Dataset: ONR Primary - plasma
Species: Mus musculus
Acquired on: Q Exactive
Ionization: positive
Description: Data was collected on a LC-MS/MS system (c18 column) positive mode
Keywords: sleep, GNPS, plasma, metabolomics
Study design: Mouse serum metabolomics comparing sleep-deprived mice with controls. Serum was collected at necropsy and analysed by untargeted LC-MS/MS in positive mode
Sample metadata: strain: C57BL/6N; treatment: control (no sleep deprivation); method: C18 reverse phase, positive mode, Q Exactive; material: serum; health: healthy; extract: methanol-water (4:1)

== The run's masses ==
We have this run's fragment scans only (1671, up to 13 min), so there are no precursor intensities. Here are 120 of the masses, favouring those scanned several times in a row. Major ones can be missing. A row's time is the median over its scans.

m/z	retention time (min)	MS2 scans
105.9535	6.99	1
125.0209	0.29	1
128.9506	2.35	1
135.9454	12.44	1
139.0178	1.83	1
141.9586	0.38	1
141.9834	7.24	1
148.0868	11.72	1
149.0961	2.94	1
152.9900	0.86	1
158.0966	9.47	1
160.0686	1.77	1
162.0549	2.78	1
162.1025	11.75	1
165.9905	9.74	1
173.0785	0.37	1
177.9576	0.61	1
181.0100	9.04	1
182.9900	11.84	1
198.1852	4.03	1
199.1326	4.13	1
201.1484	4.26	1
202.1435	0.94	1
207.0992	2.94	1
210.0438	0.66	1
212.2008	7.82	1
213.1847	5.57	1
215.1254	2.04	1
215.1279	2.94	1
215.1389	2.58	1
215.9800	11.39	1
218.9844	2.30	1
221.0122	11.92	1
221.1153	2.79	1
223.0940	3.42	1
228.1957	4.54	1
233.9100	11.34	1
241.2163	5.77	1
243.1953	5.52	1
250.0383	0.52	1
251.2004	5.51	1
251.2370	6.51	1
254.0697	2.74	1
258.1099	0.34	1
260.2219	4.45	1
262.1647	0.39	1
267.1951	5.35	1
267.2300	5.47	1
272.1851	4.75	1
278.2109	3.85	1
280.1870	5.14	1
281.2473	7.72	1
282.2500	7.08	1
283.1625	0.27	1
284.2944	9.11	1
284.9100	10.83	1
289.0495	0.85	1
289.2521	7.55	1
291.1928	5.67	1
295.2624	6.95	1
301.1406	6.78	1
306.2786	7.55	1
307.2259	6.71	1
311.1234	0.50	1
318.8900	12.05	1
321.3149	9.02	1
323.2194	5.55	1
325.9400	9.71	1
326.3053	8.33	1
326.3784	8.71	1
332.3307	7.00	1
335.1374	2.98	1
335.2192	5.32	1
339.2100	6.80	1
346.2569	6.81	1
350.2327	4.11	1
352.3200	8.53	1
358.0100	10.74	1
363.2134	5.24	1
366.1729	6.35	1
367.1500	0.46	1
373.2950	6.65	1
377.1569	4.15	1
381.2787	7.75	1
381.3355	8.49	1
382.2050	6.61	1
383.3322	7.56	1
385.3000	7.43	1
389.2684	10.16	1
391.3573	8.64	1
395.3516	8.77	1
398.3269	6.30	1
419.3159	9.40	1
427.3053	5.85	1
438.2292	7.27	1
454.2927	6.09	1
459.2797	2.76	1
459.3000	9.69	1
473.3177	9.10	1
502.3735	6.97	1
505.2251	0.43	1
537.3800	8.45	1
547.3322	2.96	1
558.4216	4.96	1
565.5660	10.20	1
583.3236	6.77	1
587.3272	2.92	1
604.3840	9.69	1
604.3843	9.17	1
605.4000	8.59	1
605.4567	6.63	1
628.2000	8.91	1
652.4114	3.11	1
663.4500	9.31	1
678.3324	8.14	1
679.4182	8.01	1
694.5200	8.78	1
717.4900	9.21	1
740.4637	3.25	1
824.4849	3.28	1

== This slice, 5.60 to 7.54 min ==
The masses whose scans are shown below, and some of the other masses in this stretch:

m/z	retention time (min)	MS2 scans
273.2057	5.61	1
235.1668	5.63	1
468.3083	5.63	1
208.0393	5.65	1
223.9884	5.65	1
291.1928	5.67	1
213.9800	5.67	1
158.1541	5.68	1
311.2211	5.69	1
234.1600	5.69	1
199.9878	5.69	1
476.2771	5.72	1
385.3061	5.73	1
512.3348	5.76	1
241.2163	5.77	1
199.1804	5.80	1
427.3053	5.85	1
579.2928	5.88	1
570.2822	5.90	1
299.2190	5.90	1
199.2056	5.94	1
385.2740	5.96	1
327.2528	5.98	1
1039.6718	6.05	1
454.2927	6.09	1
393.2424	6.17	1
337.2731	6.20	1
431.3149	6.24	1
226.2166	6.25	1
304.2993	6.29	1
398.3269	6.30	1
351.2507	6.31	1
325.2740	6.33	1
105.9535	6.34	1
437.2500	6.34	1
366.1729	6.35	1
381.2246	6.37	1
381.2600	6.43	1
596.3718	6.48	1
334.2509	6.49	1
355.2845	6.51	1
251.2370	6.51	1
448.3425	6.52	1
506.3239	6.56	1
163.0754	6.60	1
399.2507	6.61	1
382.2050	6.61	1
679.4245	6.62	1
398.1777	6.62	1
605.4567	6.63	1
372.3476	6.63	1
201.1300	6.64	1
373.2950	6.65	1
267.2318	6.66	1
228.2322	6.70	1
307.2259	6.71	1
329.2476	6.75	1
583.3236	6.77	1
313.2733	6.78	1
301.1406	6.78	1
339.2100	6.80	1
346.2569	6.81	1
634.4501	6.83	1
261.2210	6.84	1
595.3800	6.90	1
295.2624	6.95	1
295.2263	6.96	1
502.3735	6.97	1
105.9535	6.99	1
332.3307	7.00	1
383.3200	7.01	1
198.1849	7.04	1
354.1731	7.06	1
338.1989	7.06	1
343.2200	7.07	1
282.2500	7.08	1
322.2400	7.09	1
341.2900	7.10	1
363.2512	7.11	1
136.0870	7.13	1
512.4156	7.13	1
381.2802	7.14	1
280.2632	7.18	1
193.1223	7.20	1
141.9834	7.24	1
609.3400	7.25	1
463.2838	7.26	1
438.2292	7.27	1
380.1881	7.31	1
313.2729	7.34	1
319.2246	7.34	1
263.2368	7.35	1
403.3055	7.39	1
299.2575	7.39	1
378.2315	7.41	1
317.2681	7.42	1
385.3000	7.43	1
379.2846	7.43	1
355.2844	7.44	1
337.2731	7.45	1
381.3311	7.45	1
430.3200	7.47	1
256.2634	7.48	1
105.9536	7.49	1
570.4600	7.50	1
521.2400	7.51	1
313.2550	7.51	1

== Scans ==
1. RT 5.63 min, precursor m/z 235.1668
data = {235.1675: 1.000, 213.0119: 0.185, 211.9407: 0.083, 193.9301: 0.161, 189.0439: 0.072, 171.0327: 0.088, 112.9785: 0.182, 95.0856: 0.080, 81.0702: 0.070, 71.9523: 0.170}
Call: Small ions: 95.0856 C7H11+, 81.0702 C6H9+.

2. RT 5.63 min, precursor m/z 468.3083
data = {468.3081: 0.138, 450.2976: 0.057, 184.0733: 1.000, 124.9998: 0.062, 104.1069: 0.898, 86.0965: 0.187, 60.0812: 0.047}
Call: Fragments are those of a lysophosphatidylcholine. Mass fits LPC 14:0, C22H46NO7P, as [M+H]+.
Assigned peaks: 60.0812 C3H10N+; 86.0965 C5H12N+; 104.1069 C5H14NO+; 124.9998 C2H6O4P+; 184.0733 C5H15NO4P+; 450.2976 C22H45NO6P+; 468.3081 C22H47NO7P+ precursor

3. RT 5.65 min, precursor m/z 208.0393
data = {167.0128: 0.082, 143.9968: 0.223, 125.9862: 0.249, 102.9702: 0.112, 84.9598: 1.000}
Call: Reads as calcium adduct ion (CaC7H10N3O2+).

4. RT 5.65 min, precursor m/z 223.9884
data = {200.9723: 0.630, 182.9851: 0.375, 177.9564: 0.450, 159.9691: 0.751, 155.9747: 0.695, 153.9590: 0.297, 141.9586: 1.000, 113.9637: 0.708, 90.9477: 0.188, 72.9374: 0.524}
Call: Likely inorganic or metal-containing ion.

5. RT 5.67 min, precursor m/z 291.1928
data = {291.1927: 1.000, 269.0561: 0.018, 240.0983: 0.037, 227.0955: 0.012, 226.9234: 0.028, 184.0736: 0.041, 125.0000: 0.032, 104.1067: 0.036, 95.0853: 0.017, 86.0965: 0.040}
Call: Small ions: 104.1067 C5H14NO+, 95.0853 C7H11+, 86.0965 C5H12N+.

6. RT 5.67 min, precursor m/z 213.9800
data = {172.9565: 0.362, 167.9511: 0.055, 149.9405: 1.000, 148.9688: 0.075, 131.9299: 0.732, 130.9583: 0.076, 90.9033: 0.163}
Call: Likely inorganic or metal-containing ion.

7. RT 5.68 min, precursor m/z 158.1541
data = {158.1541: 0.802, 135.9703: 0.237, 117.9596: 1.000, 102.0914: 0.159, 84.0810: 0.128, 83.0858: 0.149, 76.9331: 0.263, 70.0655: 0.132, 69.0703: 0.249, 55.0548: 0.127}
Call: Ion C9H20NO+, likely [M+H]+ of C9H19NO; structure open.

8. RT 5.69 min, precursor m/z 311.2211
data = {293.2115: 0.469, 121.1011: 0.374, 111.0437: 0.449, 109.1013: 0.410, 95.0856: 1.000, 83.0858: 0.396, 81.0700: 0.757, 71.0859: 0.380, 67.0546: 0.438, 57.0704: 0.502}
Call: Level 3: related to FA 18:2;O, with +O -H2 (+13.9793 Da). That gives C18H30O4 ([M+H]+). The link is tentative.
Assigned peaks: 57.0704 C4H9+; 67.0546 C5H7+; 71.0859 C5H11+; 81.0700 C6H9+; 83.0858 C6H11+; 95.0856 C7H11+; 109.1013 C8H13+; 111.0437 C6H7O2+; 121.1011 C9H13+; 293.2115 C18H29O3+

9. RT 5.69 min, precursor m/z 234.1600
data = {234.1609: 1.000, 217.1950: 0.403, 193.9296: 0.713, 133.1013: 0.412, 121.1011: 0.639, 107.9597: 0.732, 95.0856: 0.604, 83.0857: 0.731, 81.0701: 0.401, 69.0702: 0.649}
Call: Small ions: 133.1013 C10H13+, 121.1011 C9H13+, 95.0856 C7H11+, 83.0857 C6H11+, 81.0701 C6H9+, 69.0702 C5H9+.

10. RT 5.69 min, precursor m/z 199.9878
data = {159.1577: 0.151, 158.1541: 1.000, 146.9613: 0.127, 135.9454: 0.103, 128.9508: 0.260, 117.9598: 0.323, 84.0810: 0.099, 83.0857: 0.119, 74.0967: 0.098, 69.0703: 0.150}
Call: Likely inorganic or metal-containing ion.

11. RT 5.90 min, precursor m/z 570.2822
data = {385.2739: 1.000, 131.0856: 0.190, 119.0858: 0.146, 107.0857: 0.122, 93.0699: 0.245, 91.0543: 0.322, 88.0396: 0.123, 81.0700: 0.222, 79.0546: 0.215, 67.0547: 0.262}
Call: C28H44NO9P, [M+H]+: LPS 22:6 or an isomer (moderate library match). Compound class: lysophosphatidylserine.
Assigned peaks: 91.0543 C7H7+; 93.0699 C7H9+; 107.0857 C8H11+; 119.0858 C9H11+; 131.0856 C10H11+; 385.2739 C25H37O3+

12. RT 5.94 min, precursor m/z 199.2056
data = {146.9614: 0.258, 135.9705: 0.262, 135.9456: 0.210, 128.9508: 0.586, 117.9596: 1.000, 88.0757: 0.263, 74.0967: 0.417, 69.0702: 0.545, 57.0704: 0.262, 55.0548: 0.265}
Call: Ion C13H27O+, likely [M+H]+ of C13H26O; structure open. Much of the strong signal is not assigned to this ion.

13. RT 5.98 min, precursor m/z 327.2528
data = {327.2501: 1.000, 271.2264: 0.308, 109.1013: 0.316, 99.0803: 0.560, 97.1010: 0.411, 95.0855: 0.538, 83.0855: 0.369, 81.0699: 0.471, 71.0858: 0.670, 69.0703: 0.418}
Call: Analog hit: MG 16:1 | [M+H-H2O]+ | delta +15.9949 | +O. Ion formula C19H35O4+. The scaffold is a hypothesis.
Assigned peaks: 69.0703 C5H9+; 71.0858 C5H11+; 81.0699 C6H9+; 83.0855 C6H11+; 95.0855 C7H11+; 97.1010 C7H13+; 99.0803 C6H11O+; 109.1013 C8H13+; 327.2501 C19H35O4+ precursor

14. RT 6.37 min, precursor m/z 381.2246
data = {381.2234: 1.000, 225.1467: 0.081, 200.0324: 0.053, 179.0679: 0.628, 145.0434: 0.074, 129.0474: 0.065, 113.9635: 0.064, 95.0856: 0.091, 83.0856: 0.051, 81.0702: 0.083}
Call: Ion C19H34NaO6+, likely [M+Na]+ of C19H34O6; structure open.
Assigned peaks: 81.0702 C6H9+; 83.0856 C6H11+; 95.0856 C7H11+; 179.0679 C8H12NaO3+; 225.1467 C11H22NaO3+; 381.2234 C19H34NaO6+ precursor

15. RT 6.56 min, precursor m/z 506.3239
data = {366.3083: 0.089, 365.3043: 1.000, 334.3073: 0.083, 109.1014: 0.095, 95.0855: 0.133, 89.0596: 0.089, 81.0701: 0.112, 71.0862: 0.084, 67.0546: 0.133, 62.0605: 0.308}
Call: Level 3: LPE 20:2 | C25H48NO7P | [M+H]+. The chain is known only by its carbons and double bonds.
Assigned peaks: 62.0605 C2H8NO+; 67.0546 C5H7+; 71.0862 C5H11+; 81.0701 C6H9+; 95.0855 C7H11+; 109.1014 C8H13+; 365.3043 C23H41O3+

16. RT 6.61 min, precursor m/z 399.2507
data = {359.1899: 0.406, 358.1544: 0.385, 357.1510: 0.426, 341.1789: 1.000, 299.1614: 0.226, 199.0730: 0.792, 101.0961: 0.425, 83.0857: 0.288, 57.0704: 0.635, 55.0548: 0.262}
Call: [M+H]+ of C18H39O7P; best candidate, uncertain: Tri(butoxyethyl)phosphate, CCCCOCCOP(=O)(OCCOCCCC)OCCOCCCC. Class: Organic phosphoric acids and derivatives.
Candidates for C18H39O7P [M+H]+, with the chance of each: Tri(butoxyethyl)phosphate, CCCCOCCOP(=O)(OCCOCCCC)OCCOCCCC 65%; tris(2-butan-2-yloxyethyl) phosphate, CCC(C)OCCOP(=O)(OCCOC(C)CC)OCCOC(C)CC 5%; tris[2-(2-methylpropoxy)ethyl] phosphate, CC(C)COCCOP(=O)(OCCOCC(C)C)OCCOCC(C)C 5%; other 25%
Assigned peaks: 55.0548 C4H7+; 57.0704 C4H9+; 83.0857 C6H11+; 101.0961 C6H13O+; 199.0730 C6H16O5P+; 299.1614 C12H28O6P+

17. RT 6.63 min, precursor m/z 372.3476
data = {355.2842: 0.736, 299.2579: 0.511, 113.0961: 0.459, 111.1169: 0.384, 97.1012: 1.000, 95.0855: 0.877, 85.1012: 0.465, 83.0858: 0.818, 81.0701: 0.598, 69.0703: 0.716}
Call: The ion is C22H46NO3+.
Assigned peaks: 69.0703 C5H9+; 81.0701 C6H9+; 83.0858 C6H11+; 85.1012 C6H13+; 95.0855 C7H11+; 97.1012 C7H13+; 111.1169 C8H15+; 113.0961 C7H13O+; 299.2579 C18H35O3+

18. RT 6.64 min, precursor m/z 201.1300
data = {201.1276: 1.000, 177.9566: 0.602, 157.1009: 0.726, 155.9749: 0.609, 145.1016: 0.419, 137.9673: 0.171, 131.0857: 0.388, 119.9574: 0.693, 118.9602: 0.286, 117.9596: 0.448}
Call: No annotation.

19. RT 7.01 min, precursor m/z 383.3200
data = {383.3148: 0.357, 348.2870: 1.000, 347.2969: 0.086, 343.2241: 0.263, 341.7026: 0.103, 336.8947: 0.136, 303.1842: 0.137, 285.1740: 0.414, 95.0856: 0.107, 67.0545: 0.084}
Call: Small ions: 95.0856 C7H11+, 67.0545 C5H7+.

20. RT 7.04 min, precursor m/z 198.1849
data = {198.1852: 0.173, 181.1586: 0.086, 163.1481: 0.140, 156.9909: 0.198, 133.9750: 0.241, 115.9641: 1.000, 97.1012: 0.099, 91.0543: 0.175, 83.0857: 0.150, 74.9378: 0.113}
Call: The ion is C12H24NO+. Much of the strong signal is not assigned to this ion.

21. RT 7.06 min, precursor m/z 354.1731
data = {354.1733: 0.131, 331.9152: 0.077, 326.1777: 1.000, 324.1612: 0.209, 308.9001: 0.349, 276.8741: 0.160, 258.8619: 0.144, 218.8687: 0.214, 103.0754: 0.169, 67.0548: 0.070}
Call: Losses from the precursor: CO to 326.1777. Small ions: 103.0754 C5H11O2+, 67.0548 C5H7+.

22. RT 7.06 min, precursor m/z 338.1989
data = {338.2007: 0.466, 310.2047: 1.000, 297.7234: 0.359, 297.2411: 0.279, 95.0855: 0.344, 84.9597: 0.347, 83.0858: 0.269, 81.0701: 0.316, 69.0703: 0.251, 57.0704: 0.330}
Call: Losses from the precursor: CO to 310.2047. Small ions: 95.0855 C7H11+, 83.0858 C6H11+, 81.0701 C6H9+, 69.0703 C5H9+, 57.0704 C4H9+.

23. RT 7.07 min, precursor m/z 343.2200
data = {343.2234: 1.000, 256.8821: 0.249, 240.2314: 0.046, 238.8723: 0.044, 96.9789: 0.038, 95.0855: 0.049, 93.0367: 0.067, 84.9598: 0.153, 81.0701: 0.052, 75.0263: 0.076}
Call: Small ions: 95.0855 C7H11+, 81.0701 C6H9+.

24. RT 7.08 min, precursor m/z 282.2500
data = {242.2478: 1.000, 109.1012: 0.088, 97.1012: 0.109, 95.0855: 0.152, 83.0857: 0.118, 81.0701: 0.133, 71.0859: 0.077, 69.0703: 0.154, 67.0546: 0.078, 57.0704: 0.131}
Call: Small ions: 81.0701 C6H9+, 71.0859 C5H11+, 69.0703 C5H9+, 67.0546 C5H7+, 57.0704 C4H9+.

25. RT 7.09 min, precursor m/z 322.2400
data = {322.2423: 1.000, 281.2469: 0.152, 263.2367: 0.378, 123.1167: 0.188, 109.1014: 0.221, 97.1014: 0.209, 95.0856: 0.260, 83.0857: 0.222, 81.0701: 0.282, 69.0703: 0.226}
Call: Small ions: 109.1014 C8H13+, 97.1014 C7H13+, 95.0856 C7H11+, 83.0857 C6H11+, 81.0701 C6H9+, 69.0703 C5H9+.

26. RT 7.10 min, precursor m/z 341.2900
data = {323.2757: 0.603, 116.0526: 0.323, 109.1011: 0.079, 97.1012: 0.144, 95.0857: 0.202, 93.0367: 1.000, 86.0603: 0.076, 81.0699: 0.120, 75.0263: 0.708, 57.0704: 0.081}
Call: Small ions: 109.1011 C8H13+, 97.1012 C7H13+, 95.0857 C7H11+, 86.0603 C4H8NO+, 81.0699 C6H9+, 57.0704 C4H9+.

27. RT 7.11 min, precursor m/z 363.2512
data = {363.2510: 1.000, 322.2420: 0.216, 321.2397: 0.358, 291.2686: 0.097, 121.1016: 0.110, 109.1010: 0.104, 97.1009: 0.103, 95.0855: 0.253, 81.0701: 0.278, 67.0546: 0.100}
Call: Losses from the precursor: C2H2O to 321.2397. Small ions: 121.1016 C9H13+, 109.1010 C8H13+, 97.1009 C7H13+, 95.0855 C7H11+, 81.0701 C6H9+, 67.0546 C5H7+.

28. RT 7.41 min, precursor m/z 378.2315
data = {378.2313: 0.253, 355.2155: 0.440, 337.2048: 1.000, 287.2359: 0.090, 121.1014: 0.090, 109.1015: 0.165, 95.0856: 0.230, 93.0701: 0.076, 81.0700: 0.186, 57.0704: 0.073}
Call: Small ions: 121.1014 C9H13+, 109.1015 C8H13+, 95.0856 C7H11+, 93.0701 C7H9+, 81.0700 C6H9+, 57.0704 C4H9+.

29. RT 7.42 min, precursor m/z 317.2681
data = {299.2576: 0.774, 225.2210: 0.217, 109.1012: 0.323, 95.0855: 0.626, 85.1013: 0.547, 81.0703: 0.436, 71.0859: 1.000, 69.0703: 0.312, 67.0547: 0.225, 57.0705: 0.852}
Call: A weak lead: MG 15:0, C18H36O4, [M+H]+.
Assigned peaks: 57.0705 C4H9+; 67.0547 C5H7+; 69.0703 C5H9+; 71.0859 C5H11+; 81.0703 C6H9+; 85.1013 C6H13+; 95.0855 C7H11+; 109.1012 C8H13+; 225.2210 C15H29O+; 299.2576 C18H35O3+

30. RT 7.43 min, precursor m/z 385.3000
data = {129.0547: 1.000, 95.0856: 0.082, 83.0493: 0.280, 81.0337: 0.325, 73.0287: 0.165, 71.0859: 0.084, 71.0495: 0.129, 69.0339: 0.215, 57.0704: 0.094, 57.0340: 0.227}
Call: Small ions: 129.0547 C6H9O3+, 95.0856 C7H11+, 83.0493 C5H7O+, 81.0337 C5H5O+, 73.0287 C3H5O2+, 71.0859 C5H11+, 71.0495 C4H7O+, 69.0339 C4H5O+, 57.0704 C4H9+, 57.0340 C3H5O+.

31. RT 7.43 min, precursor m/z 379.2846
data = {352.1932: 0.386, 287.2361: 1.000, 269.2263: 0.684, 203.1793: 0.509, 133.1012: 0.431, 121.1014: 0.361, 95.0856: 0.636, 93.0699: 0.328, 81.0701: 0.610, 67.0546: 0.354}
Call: Ion C23H39O4+, likely [M+H]+ of C23H38O4; structure open. Class: Glycerolipids.
Assigned peaks: 67.0546 C5H7+; 81.0701 C6H9+; 93.0699 C7H9+; 95.0856 C7H11+; 121.1014 C9H13+; 133.1012 C10H13+; 203.1793 C15H23+; 269.2263 C20H29+; 287.2361 C20H31O+

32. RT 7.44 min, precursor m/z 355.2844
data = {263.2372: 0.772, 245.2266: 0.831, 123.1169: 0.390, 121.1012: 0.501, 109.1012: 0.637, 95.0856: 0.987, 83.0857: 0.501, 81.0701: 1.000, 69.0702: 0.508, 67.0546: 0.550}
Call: Ion C21H39O4+, likely [M+H]+ of C21H38O4; structure open.
Assigned peaks: 67.0546 C5H7+; 69.0702 C5H9+; 81.0701 C6H9+; 83.0857 C6H11+; 95.0856 C7H11+; 109.1012 C8H13+; 121.1012 C9H13+; 123.1169 C9H15+; 245.2266 C18H29+; 263.2372 C18H31O+

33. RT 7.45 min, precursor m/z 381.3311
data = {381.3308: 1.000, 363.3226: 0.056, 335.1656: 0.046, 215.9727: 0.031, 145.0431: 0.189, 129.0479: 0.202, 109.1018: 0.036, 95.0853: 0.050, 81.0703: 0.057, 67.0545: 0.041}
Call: Small ions: 109.1018 C8H13+, 95.0853 C7H11+, 81.0703 C6H9+, 67.0545 C5H7+.

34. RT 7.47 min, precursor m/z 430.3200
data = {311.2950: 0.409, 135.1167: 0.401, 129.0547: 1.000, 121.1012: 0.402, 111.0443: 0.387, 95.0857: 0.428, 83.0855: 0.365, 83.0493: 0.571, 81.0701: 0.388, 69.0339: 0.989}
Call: Small ions: 135.1167 C10H15+, 129.0547 C6H9O3+, 121.1012 C9H13+, 111.0443 C6H7O2+, 95.0857 C7H11+, 83.0855 C6H11+, 83.0493 C5H7O+, 81.0701 C6H9+, 69.0339 C4H5O+.

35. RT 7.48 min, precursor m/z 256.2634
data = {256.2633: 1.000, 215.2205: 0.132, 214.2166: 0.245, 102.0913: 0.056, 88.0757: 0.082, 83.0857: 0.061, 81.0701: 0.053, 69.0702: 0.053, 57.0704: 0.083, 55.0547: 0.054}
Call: Tentatively amylamine-C11:0, CCCCCCCCCCC(=O)NCCCCC or a related isomer (C16H33NO, [M+H]+). Class: Fatty Acyls.
Assigned peaks: 55.0547 C4H7+; 57.0704 C4H9+; 69.0702 C5H9+; 81.0701 C6H9+; 83.0857 C6H11+; 88.0757 C4H10NO+; 102.0913 C5H12NO+; 214.2166 C13H28NO+; 256.2633 C16H34NO+ precursor

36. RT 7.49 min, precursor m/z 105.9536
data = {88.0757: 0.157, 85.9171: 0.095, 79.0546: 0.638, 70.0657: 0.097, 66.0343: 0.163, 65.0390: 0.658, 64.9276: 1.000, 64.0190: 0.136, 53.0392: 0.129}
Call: Likely inorganic or metal-containing ion. This scan alone may not settle the call.

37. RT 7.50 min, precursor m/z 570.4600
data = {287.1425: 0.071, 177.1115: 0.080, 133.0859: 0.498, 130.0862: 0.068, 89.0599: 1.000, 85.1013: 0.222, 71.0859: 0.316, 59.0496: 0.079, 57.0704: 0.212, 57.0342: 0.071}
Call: Tentatively CCCCCCCCCCCCCOCCOCCOCCOCCOCCOCCOCCOCCO or a related isomer (C29H60O9, [M+NH4]+). Class: Organooxygen compounds.
Assigned peaks: 57.0342 C3H5O+; 57.0704 C4H9+; 59.0496 C3H7O+; 71.0859 C5H11+; 85.1013 C6H13+; 89.0599 C4H9O2+; 133.0859 C6H13O3+; 177.1115 C8H17O4+

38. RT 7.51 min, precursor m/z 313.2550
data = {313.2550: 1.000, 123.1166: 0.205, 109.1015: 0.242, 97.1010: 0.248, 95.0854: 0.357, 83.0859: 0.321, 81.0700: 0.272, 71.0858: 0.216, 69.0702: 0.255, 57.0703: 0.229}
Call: Small ions: 123.1166 C9H15+, 109.1015 C8H13+, 97.1010 C7H13+, 95.0854 C7H11+, 83.0859 C6H11+, 81.0700 C6H9+, 71.0858 C5H11+, 69.0702 C5H9+, 57.0703 C4H9+. Tentative formulas, best first: C19H37OS+ 0.08.

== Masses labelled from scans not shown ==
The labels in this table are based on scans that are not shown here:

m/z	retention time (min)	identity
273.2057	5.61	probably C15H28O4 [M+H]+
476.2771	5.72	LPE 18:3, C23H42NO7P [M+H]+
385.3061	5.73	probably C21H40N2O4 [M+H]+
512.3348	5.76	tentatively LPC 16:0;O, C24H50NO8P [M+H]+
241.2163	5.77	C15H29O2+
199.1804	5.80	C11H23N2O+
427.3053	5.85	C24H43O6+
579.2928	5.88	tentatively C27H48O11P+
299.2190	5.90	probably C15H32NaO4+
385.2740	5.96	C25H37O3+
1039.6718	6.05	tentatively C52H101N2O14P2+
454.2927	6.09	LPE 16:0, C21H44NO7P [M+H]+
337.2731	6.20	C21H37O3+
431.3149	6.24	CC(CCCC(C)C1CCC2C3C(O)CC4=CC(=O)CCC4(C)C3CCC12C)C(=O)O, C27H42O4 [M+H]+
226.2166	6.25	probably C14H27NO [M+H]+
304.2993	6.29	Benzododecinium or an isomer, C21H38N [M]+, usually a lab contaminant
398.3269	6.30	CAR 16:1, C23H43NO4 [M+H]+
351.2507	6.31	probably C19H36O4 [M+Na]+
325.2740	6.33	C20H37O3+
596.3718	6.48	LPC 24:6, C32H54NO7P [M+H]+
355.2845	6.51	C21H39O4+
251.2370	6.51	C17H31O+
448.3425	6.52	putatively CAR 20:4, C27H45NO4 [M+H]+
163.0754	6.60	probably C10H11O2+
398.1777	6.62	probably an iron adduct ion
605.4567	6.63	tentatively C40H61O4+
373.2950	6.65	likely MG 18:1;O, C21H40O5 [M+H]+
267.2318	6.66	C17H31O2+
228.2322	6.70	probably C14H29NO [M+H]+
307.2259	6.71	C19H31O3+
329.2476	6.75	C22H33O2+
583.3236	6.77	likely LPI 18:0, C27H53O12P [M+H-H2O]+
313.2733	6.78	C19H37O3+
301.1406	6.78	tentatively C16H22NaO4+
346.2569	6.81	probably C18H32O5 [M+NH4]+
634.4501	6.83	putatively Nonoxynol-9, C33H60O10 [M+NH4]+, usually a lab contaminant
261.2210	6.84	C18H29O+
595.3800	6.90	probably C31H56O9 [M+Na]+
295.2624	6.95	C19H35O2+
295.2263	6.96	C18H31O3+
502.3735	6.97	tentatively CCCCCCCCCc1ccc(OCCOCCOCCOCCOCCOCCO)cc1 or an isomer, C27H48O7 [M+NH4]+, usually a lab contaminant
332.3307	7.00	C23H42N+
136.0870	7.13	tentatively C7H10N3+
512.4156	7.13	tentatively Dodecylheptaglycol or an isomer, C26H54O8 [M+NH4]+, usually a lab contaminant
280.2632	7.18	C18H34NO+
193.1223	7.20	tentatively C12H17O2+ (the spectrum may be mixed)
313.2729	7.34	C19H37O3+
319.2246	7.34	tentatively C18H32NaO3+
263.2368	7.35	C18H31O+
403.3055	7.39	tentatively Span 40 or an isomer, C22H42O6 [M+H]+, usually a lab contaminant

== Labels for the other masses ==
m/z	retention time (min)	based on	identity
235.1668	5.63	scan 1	unlabelled
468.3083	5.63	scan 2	LPC 14:0, C22H46NO7P [M+H]+
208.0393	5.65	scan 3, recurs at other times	probably a calcium adduct ion (perhaps background, or a peak's tail)
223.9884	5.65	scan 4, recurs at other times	probably an inorganic or metal-containing ion (perhaps background, or a peak's tail)
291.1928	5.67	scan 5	unlabelled
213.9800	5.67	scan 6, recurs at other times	probably an inorganic or metal-containing ion (perhaps background, or a peak's tail)
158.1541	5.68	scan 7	probably C9H19NO [M+H]+
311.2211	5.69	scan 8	probably C18H30O4 [M+H]+
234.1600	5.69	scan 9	unlabelled
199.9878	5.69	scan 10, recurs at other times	probably an inorganic or metal-containing ion (perhaps background, or a peak's tail)
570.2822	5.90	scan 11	tentatively LPS 22:6 or an isomer, C28H44NO9P [M+H]+
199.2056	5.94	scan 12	probably C13H26O [M+H]+ (the spectrum may be mixed)
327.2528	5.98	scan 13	C19H35O4+
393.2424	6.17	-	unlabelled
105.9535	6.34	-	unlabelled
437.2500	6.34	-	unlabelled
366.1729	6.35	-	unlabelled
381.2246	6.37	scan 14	probably C19H34O6 [M+Na]+
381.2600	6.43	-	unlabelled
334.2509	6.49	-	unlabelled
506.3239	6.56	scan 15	LPE 20:2, C25H48NO7P [M+H]+
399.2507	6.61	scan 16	tentatively Tri(butoxyethyl)phosphate, C18H39O7P [M+H]+, usually a lab contaminant
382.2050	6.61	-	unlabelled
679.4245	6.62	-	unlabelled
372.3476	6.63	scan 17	C22H46NO3+
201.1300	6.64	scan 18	unlabelled
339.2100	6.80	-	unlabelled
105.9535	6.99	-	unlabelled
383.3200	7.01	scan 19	unlabelled
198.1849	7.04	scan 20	probably C12H24NO+ (the spectrum may be mixed)
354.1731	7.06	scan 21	unlabelled
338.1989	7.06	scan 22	unlabelled
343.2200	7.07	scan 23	unlabelled
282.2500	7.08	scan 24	unlabelled
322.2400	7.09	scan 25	unlabelled
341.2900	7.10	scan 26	unlabelled
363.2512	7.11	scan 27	unlabelled
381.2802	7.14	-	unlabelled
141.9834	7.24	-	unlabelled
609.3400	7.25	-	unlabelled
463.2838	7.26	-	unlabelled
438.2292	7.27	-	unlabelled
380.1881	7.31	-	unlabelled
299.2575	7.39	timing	probably [M+H-H2O]+ of the molecule that gives 317.2681 (tentatively MG 15:0)
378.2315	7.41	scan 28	unlabelled
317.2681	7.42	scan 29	tentatively MG 15:0, C18H36O4 [M+H]+
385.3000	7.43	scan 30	unlabelled
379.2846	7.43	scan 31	probably C23H38O4 [M+H]+
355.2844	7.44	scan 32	probably C21H38O4 [M+H]+
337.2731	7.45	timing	probably [M+H-H2O]+ of the molecule that gives 355.2844 (C21H38O4)
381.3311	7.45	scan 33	unlabelled
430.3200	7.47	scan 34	unlabelled
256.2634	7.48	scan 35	tentatively amylamine-C11:0 or an isomer, C16H33NO [M+H]+
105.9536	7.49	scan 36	probably an inorganic or metal-containing ion
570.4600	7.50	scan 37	tentatively CCCCCCCCCCCCCOCCOCCOCCOCCOCCOCCOCCOCCO or an isomer, C29H60O9 [M+NH4]+, usually a lab contaminant
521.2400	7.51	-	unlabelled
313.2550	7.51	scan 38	unlabelled

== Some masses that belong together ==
- At 7.42 min, 2 masses probably come from one molecule, tentatively MG 15:0 (C18H36O4): 317.2681 [M+H]+ and 299.2575 [M+H-H2O]+.
- At 7.44 min, 2 masses probably come from one molecule, C21H38O4: 355.2844 [M+H]+ and 337.2731 [M+H-H2O]+.